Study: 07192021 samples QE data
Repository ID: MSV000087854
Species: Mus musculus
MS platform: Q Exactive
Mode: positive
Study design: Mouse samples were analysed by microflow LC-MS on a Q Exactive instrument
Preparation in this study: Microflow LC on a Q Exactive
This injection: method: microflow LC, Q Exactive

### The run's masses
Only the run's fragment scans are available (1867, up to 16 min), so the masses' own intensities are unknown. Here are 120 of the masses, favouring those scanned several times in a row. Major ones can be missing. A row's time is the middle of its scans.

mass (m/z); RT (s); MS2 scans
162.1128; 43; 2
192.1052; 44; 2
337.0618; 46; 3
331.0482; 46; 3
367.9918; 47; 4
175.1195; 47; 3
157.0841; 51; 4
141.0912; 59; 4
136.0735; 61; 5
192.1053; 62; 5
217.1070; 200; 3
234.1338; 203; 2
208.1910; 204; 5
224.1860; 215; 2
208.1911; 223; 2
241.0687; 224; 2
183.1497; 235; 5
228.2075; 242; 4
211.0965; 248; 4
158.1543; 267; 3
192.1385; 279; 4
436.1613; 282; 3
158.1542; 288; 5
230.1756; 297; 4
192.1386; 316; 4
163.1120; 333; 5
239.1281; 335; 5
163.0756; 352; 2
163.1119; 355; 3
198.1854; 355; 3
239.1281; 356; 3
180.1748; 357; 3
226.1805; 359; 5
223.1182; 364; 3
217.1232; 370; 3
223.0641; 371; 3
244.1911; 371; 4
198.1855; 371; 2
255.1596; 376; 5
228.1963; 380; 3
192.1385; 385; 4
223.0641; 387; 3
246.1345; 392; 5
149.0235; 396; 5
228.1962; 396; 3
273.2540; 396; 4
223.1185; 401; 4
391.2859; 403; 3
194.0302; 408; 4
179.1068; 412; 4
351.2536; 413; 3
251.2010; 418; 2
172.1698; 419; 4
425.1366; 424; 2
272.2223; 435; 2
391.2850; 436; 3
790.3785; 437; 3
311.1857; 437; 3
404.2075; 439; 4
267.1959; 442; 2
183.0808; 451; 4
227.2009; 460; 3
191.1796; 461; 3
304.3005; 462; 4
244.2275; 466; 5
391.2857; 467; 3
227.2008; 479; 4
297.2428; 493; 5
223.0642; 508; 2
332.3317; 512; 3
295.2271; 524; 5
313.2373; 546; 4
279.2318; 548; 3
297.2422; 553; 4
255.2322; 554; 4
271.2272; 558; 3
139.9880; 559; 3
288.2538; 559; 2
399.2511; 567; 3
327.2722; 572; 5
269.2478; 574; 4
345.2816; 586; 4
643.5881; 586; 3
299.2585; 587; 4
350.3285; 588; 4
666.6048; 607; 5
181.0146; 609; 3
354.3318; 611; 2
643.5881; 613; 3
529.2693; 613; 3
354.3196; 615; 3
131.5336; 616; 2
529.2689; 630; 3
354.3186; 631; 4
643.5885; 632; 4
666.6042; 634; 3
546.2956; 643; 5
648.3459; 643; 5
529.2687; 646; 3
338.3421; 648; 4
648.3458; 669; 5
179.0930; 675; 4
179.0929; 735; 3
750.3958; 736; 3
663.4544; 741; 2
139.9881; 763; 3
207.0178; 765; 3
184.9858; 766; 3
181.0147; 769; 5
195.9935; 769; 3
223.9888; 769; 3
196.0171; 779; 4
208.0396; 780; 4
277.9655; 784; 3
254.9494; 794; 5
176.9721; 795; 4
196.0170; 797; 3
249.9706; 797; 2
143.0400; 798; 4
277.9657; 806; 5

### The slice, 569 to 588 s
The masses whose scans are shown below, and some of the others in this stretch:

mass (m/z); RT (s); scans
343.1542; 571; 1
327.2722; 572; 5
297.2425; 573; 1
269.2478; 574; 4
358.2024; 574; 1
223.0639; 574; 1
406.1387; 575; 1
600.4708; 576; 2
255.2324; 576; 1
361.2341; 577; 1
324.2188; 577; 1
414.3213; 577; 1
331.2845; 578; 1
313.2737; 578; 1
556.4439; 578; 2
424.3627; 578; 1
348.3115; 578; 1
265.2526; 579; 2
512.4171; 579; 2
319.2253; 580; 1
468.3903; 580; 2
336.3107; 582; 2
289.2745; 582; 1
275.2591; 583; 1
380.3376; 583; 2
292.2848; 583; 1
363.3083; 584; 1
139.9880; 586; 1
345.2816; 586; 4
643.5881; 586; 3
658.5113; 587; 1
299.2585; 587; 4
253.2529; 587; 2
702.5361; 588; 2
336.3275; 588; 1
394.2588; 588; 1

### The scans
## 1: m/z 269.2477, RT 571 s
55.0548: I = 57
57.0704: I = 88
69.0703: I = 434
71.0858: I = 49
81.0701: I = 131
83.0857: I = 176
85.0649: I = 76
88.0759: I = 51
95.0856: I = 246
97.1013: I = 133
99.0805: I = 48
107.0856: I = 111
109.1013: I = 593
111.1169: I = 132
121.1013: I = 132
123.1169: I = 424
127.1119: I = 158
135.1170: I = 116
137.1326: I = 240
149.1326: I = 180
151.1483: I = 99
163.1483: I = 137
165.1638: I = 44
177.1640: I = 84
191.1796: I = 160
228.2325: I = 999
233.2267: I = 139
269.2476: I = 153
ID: Ion C17H33O2+, likely [M+H]+ of C17H32O2; structure open. Confidence 0.72.
Possible structures for C17H32O2 [M+H]+ (probability): CC(O)CC1C(C)(O)CCC2C(C)(C)CCCC21C (0.14); CCC1(O)CCC2C(C)(C)CCCC2(C)C1CCO (0.04); something else (0.82)
Peak formulas, by exact mass: 269.2476 = precursor; 233.2267 = C17H29+ loss of 2 H2O; 191.1796 = C14H23+; 165.1638 = C12H21+; 151.1483 = C11H19+; 137.1326 = C10H17+; 135.1170 = C10H15+; 127.1119 = C8H15O+; 123.1169 = C9H15+; 121.1013 = C9H13+; 111.1169 = C8H15+; 109.1013 = C8H13+; 107.0856 = C8H11+; 99.0805 = C6H11O+; 97.1013 = C7H13+; 95.0856 = C7H11+; 85.0649 = C5H9O+; 83.0857 = C6H11+; 81.0701 = C6H9+; 71.0858 = C5H11+; 69.0703 = C5H9+; 57.0704 = C4H9+; 55.0548 = C4H7+

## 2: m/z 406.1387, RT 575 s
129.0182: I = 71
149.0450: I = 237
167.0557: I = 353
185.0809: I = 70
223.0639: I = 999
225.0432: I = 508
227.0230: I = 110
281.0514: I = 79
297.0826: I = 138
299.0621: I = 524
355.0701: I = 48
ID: Likely siloxane background ion. Confidence 0.95.

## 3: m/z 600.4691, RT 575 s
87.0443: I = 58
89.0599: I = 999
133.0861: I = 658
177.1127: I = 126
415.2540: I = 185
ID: Likely Polidocanol, CCCCCCCCCCCCOCCOCCOCCOCCOCCOCCOCCOCCOCCO or a close isomer (C30H62O10, [M+NH4]+). Confidence 0.86.
Peak formulas, by exact mass: 415.2540 = C18H39O10+; 177.1127 = C8H17O4+; 133.0861 = C6H13O3+; 89.0599 = C4H9O2+; 87.0443 = C4H7O2+

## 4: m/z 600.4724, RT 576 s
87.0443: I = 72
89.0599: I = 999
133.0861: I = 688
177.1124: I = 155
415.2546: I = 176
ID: Likely Polidocanol, CCCCCCCCCCCCOCCOCCOCCOCCOCCOCCOCCOCCOCCO or a close isomer (C30H62O10, [M+NH4]+). Confidence 0.86.
Peak formulas, by exact mass: 415.2546 = C18H39O10+; 177.1124 = C8H17O4+; 133.0861 = C6H13O3+; 89.0599 = C4H9O2+; 87.0443 = C4H7O2+

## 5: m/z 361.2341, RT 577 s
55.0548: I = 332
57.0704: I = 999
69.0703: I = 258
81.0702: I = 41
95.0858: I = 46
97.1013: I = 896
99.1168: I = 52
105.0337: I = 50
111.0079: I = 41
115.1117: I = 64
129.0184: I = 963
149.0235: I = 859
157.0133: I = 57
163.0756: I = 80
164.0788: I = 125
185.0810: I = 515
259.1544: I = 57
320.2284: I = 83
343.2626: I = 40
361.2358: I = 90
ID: Best ion formula, uncertain: C17H33N2O6+. This spectrum alone may not be enough to confirm it. Confidence 0.55.
Peak formulas, by exact mass: 361.2358 = precursor; 259.1544 = C13H23O5+; 185.0810 = C9H13O4+; 163.0756 = C10H11O2+; 157.0133 = C6H5O5+; 149.0235 = C8H5O3+; 129.0184 = C5H5O4+; 115.1117 = C7H15O+; 111.0079 = C5H3O3+; 105.0337 = C7H5O+; 99.1168 = C7H15+; 97.1013 = C7H13+; 95.0858 = C7H11+; 81.0702 = C6H9+; 69.0703 = C5H9+; 57.0704 = C4H9+; 55.0548 = C4H7+

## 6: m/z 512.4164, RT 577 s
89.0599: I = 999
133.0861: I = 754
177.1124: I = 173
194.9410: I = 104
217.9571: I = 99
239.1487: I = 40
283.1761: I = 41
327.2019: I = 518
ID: Ion C26H58NO8+, likely [M+NH4]+ of C26H54O8; structure open. Confidence 0.95.
Peak formulas, by exact mass: 327.2019 = C14H31O8+; 283.1761 = C12H27O7+; 239.1487 = C10H23O6+; 177.1124 = C8H17O4+; 133.0861 = C6H13O3+; 89.0599 = C4H9O2+

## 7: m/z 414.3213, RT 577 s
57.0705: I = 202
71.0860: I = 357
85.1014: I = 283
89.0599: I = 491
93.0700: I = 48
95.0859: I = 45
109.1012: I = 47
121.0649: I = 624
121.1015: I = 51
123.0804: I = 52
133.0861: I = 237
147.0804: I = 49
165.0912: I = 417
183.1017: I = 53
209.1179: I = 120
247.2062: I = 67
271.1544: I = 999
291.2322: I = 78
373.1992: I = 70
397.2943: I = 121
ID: Ion C23H44NO5+, likely [M+NH4]+ of C23H40O5; structure open. Confidence 0.97.
Peak formulas, by exact mass: 397.2943 = C23H41O5+ loss of NH3; 271.1544 = C14H23O5+; 209.1179 = C12H17O3+; 183.1017 = C10H15O3+; 165.0912 = C10H13O2+; 147.0804 = C10H11O+; 123.0804 = C8H11O+; 121.1015 = C9H13+; 121.0649 = C8H9O+; 109.1012 = C8H13+; 95.0859 = C7H11+; 93.0700 = C7H9+; 85.1014 = C6H13+; 71.0860 = C5H11+; 57.0705 = C4H9+

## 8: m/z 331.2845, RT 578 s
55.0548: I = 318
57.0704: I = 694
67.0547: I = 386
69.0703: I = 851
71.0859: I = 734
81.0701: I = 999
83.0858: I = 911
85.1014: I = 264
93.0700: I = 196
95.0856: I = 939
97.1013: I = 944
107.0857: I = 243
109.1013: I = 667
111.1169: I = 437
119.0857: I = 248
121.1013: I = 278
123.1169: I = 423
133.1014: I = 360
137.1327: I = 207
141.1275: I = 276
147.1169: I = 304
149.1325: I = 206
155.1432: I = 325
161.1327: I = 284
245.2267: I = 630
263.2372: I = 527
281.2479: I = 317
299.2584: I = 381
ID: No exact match. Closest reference: Nephromopsic acid, CCCCCCCCCCCCCC1OC(=O)C(C)C1C(=O)O ([M+CH3OH+H]+ 359.2792), shifted by -27.9949 (-CO). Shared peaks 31, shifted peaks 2. Likely C18H34O3, observed as [M+CH3OH+H]+. The formula is firmer than the structure.
Peak formulas, by exact mass: 281.2479 = C18H33O2+; 263.2372 = C18H31O+; 245.2267 = C18H29+; 161.1327 = C12H17+; 149.1325 = C11H17+; 147.1169 = C11H15+; 137.1327 = C10H17+; 133.1014 = C10H13+; 123.1169 = C9H15+; 121.1013 = C9H13+; 119.0857 = C9H11+; 111.1169 = C8H15+; 109.1013 = C8H13+; 107.0857 = C8H11+; 97.1013 = C7H13+; 95.0856 = C7H11+; 93.0700 = C7H9+; 83.0858 = C6H11+; 81.0701 = C6H9+; 71.0859 = C5H11+; 69.0703 = C5H9+; 67.0547 = C5H7+; 57.0704 = C4H9+; 55.0548 = C4H7+

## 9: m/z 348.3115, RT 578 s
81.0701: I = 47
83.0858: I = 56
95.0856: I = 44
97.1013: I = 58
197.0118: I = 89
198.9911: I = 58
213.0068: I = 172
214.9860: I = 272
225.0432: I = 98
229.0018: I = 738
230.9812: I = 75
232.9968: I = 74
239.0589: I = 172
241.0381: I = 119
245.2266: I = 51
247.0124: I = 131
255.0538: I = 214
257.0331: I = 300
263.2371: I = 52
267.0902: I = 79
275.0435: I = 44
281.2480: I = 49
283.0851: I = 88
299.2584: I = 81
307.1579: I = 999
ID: The ion is C19H42NO4+. A better scan would help confirm this. Some main peaks are unassigned, so the spectrum may be mixed.

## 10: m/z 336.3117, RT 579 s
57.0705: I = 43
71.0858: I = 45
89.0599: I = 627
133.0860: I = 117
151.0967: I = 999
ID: Likely Triethylene Glycol Monododecyl Ether, CCCCCCCCCCCCOCCOCCOCCO or a close isomer (C18H38O4, [M+NH4]+). Confidence 0.71.
Peak formulas, by exact mass: 151.0967 = C6H15O4+; 71.0858 = C5H11+; 57.0705 = C4H9+

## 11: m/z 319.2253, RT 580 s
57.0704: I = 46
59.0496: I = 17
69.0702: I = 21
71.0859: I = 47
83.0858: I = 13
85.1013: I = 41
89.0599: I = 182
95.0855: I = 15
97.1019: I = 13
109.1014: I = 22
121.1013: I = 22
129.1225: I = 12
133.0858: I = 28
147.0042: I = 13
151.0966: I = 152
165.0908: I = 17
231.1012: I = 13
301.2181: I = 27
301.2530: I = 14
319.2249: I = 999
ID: Fragments with one fitting formula: 121.1013 C9H13+, 109.1014 C8H13+, 97.1019 C7H13+, 95.0855 C7H11+, 89.0599 C4H9O2+, 85.1013 C6H13+, 83.0858 C6H11+, 71.0859 C5H11+, 69.0702 C5H9+, 59.0496 C3H7O+, 57.0704 C4H9+.

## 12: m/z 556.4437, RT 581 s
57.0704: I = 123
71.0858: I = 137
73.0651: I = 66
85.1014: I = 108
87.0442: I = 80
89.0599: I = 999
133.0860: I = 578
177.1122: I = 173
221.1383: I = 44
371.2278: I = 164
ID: Likely Octaethylene glycol monododecyl ether, CCCCCCCCCCCCOCCOCCOCCOCCOCCOCCOCCOCCO or a close isomer (C28H58O9, [M+NH4]+). Confidence 0.72.
Peak formulas, by exact mass: 371.2278 = C16H35O9+; 221.1383 = C10H21O5+; 177.1122 = C8H17O4+; 133.0860 = C6H13O3+; 89.0599 = C4H9O2+; 87.0442 = C4H7O2+; 85.1014 = C6H13+; 73.0651 = C4H9O+; 71.0858 = C5H11+; 57.0704 = C4H9+

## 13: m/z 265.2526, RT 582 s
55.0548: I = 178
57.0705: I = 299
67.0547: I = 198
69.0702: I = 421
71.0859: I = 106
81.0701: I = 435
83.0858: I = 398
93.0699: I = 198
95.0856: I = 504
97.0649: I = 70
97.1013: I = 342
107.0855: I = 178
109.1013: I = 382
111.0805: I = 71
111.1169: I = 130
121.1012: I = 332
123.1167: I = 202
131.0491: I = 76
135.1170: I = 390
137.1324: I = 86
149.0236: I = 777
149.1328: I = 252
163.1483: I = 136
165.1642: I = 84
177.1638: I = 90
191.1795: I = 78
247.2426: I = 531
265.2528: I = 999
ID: The ion is C18H33O+. Confidence 0.98.
Peak formulas, by exact mass: 265.2528 = precursor; 247.2426 = C18H31+ loss of H2O; 191.1795 = C14H23+ loss of C4H10O; 177.1638 = C13H21+ loss of C5H12O; 165.1642 = C12H21+; 163.1483 = C12H19+; 149.1328 = C11H17+; 137.1324 = C10H17+; 135.1170 = C10H15+; 123.1167 = C9H15+; 121.1012 = C9H13+; 111.1169 = C8H15+; 111.0805 = C7H11O+; 109.1013 = C8H13+; 107.0855 = C8H11+; 97.1013 = C7H13+; 97.0649 = C6H9O+; 95.0856 = C7H11+; 93.0699 = C7H9+; 83.0858 = C6H11+; 81.0701 = C6H9+; 71.0859 = C5H11+; 69.0702 = C5H9+; 67.0547 = C5H7+; 57.0705 = C4H9+; 55.0548 = C4H7+

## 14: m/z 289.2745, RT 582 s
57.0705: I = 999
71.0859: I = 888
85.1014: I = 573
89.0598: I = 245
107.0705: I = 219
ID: Ion C17H37O3+, likely [M+H]+ of C17H36O3; structure open. Confidence 0.99. Class: Organooxygen compounds.
Possible structures for C17H36O3 [M+H]+ (probability): 2-(2-tridecoxyethoxy)ethanol, CCCCCCCCCCCCCOCCOCCO (0.27); something else (0.73)
Peak formulas, by exact mass: 107.0705 = C4H11O3+; 85.1014 = C6H13+; 71.0859 = C5H11+; 57.0705 = C4H9+

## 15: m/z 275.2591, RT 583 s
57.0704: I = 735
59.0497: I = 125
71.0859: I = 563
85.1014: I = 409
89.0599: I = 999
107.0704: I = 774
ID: The ion is C16H35O3+. Confidence 1.00.
Peak formulas, by exact mass: 107.0704 = C4H11O3+; 85.1014 = C6H13+; 71.0859 = C5H11+; 59.0497 = C3H7O+; 57.0704 = C4H9+

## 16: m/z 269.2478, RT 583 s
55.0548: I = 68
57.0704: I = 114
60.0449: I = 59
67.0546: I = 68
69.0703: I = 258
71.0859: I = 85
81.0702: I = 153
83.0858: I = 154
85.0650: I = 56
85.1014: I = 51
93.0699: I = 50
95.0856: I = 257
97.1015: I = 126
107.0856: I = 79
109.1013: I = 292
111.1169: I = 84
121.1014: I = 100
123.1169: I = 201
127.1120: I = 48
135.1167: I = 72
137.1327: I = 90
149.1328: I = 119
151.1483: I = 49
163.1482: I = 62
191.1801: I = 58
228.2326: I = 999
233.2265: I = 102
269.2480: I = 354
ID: The ion is C17H33O2+. Confidence 1.00.
Peak formulas, by exact mass: 269.2480 = precursor; 233.2265 = C17H29+ loss of 2 H2O; 191.1801 = C14H23+; 151.1483 = C11H19+; 137.1327 = C10H17+; 135.1167 = C10H15+; 127.1120 = C8H15O+; 123.1169 = C9H15+; 121.1014 = C9H13+; 111.1169 = C8H15+; 109.1013 = C8H13+; 107.0856 = C8H11+; 97.1015 = C7H13+; 95.0856 = C7H11+; 93.0699 = C7H9+; 85.1014 = C6H13+; 85.0650 = C5H9O+; 83.0858 = C6H11+; 81.0702 = C6H9+; 71.0859 = C5H11+; 69.0703 = C5H9+; 67.0546 = C5H7+; 57.0704 = C4H9+; 55.0548 = C4H7+

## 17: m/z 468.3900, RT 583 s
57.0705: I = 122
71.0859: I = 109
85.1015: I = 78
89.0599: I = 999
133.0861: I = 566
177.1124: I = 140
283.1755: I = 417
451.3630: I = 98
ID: Ion C24H54NO7+, likely [M+NH4]+ of C24H50O7; structure open. Confidence 0.83.
Possible structures for C24H50O7 [M+NH4]+ (probability): Hexaethylene glycol monododecyl ether, CCCCCCCCCCCCOCCOCCOCCOCCOCCOCCO (0.38); CCCCCCCCCCC(C)OCCOCCOCCOCCOCCOCCO (in silico) (0.05); something else (0.57)
Peak formulas, by exact mass: 451.3630 = C24H51O7+ loss of NH3; 283.1755 = C12H27O7+; 85.1015 = C6H13+; 71.0859 = C5H11+; 57.0705 = C4H9+

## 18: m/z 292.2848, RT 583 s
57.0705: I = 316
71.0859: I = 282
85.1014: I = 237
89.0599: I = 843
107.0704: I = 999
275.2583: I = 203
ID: Tentatively 2-(2-dodecoxyethoxy)ethanol, CCCCCCCCCCCCOCCOCCO or a related isomer (C16H34O3, [M+NH4]+). Confidence 0.52.
Peak formulas, by exact mass: 275.2583 = C16H35O3+ loss of NH3; 107.0704 = C4H11O3+; 85.1014 = C6H13+; 71.0859 = C5H11+; 57.0705 = C4H9+

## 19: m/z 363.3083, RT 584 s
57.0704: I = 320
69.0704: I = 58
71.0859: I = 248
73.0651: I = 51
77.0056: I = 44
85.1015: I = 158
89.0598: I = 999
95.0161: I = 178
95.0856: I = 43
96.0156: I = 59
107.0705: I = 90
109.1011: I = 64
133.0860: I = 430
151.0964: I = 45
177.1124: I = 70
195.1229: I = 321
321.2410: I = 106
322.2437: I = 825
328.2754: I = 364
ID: Fragments with one fitting formula: 133.0860 C6H13O3+, 109.1011 C8H13+, 107.0705 C4H11O3+, 89.0598 C4H9O2+, 85.1015 C6H13+, 73.0651 C4H9O+, 71.0859 C5H11+, 69.0704 C5H9+, 57.0704 C4H9+.

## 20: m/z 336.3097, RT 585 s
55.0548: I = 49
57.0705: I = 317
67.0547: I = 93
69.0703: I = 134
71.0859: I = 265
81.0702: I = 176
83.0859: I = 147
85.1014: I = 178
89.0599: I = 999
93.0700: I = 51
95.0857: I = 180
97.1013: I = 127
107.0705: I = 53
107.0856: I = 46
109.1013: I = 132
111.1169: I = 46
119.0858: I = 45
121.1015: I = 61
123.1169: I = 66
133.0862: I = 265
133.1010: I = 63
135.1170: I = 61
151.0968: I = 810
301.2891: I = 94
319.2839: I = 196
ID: Likely Triethylene Glycol Monododecyl Ether, CCCCCCCCCCCCOCCOCCOCCO or a close isomer (C18H38O4, [M+NH4]+). Confidence 0.76.
Peak formulas, by exact mass: 319.2839 = C18H39O4+ loss of NH3; 151.0968 = C6H15O4+; 135.1170 = C10H15+; 133.1010 = C10H13+; 123.1169 = C9H15+; 121.1015 = C9H13+; 119.0858 = C9H11+; 111.1169 = C8H15+; 109.1013 = C8H13+; 107.0856 = C8H11+; 107.0705 = C4H11O3+; 97.1013 = C7H13+; 95.0857 = C7H11+; 93.0700 = C7H9+; 85.1014 = C6H13+; 83.0859 = C6H11+; 81.0702 = C6H9+; 71.0859 = C5H11+; 69.0703 = C5H9+; 67.0547 = C5H7+; 57.0705 = C4H9+; 55.0548 = C4H7+

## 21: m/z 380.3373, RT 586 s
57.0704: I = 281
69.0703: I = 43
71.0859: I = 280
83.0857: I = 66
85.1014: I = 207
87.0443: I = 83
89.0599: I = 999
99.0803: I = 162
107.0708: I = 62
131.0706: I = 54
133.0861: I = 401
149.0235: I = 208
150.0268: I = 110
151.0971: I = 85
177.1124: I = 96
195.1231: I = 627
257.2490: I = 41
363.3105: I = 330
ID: Likely 3,6,9,12-Tetraoxatetracosan-1-ol, CCCCCCCCCCCCOCCOCCOCCOCCO or a close isomer (C20H42O5, [M+NH4]+). Confidence 0.74.
Peak formulas, by exact mass: 363.3105 = C20H43O5+ loss of NH3; 195.1231 = C8H19O5+; 151.0971 = C6H15O4+; 131.0706 = C6H11O3+; 107.0708 = C4H11O3+; 99.0803 = C6H11O+; 87.0443 = C4H7O2+; 85.1014 = C6H13+; 83.0857 = C6H11+; 71.0859 = C5H11+; 69.0703 = C5H9+; 57.0704 = C4H9+

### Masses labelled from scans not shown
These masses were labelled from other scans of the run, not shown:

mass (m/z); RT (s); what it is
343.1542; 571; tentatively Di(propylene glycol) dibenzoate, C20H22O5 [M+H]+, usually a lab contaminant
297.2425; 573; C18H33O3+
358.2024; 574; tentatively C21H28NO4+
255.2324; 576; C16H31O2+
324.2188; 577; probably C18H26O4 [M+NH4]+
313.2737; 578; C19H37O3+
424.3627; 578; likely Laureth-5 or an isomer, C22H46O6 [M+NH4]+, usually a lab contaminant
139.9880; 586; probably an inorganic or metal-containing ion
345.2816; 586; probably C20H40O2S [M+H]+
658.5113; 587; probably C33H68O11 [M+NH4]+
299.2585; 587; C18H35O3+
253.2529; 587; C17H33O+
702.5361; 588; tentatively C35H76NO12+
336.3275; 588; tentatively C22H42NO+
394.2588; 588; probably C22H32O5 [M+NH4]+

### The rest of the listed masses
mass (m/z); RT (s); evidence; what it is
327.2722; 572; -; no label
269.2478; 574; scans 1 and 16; probably C17H32O2 [M+H]+
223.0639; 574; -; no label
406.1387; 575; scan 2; probably a siloxane background ion
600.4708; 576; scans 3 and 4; likely Polidocanol or an isomer, C30H62O10 [M+NH4]+, usually a lab contaminant
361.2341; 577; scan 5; tentatively C17H33N2O6+
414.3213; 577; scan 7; probably C23H40O5 [M+NH4]+
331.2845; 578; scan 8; probably C18H34O3 [M+CH3OH+H]+
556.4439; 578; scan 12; likely Octaethylene glycol monododecyl ether or an isomer, C28H58O9 [M+NH4]+, usually a lab contaminant
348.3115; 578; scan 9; probably C19H42NO4+ (the spectrum may be mixed)
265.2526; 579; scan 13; C18H33O+
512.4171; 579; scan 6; probably C26H54O8 [M+NH4]+, in a PEG-type series, so probably a contaminant
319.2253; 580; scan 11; no label
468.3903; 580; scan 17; probably C24H50O7 [M+NH4]+, in a PEG-type series, so probably a contaminant
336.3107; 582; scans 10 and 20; likely Triethylene Glycol Monododecyl Ether or an isomer, C18H38O4 [M+NH4]+, usually a lab contaminant
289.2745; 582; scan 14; probably C17H36O3 [M+H]+
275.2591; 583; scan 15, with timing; probably [M+H]+ of the molecule that gives 292.2848 (tentatively 2-(2-dodecoxyethoxy)ethanol or an isomer), usually a lab contaminant
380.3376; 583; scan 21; likely 3,6,9,12-Tetraoxatetracosan-1-ol or an isomer, C20H42O5 [M+NH4]+, usually a lab contaminant
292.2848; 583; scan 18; tentatively 2-(2-dodecoxyethoxy)ethanol or an isomer, C16H34O3 [M+NH4]+, usually a lab contaminant
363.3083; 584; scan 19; no label
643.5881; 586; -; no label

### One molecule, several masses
- At 583 s, 2 masses probably come from one molecule, tentatively 2-(2-dodecoxyethoxy)ethanol or an isomer (C16H34O3), usually a lab contaminant: 292.2848 [M+NH4]+ and 275.2591 [M+H]+.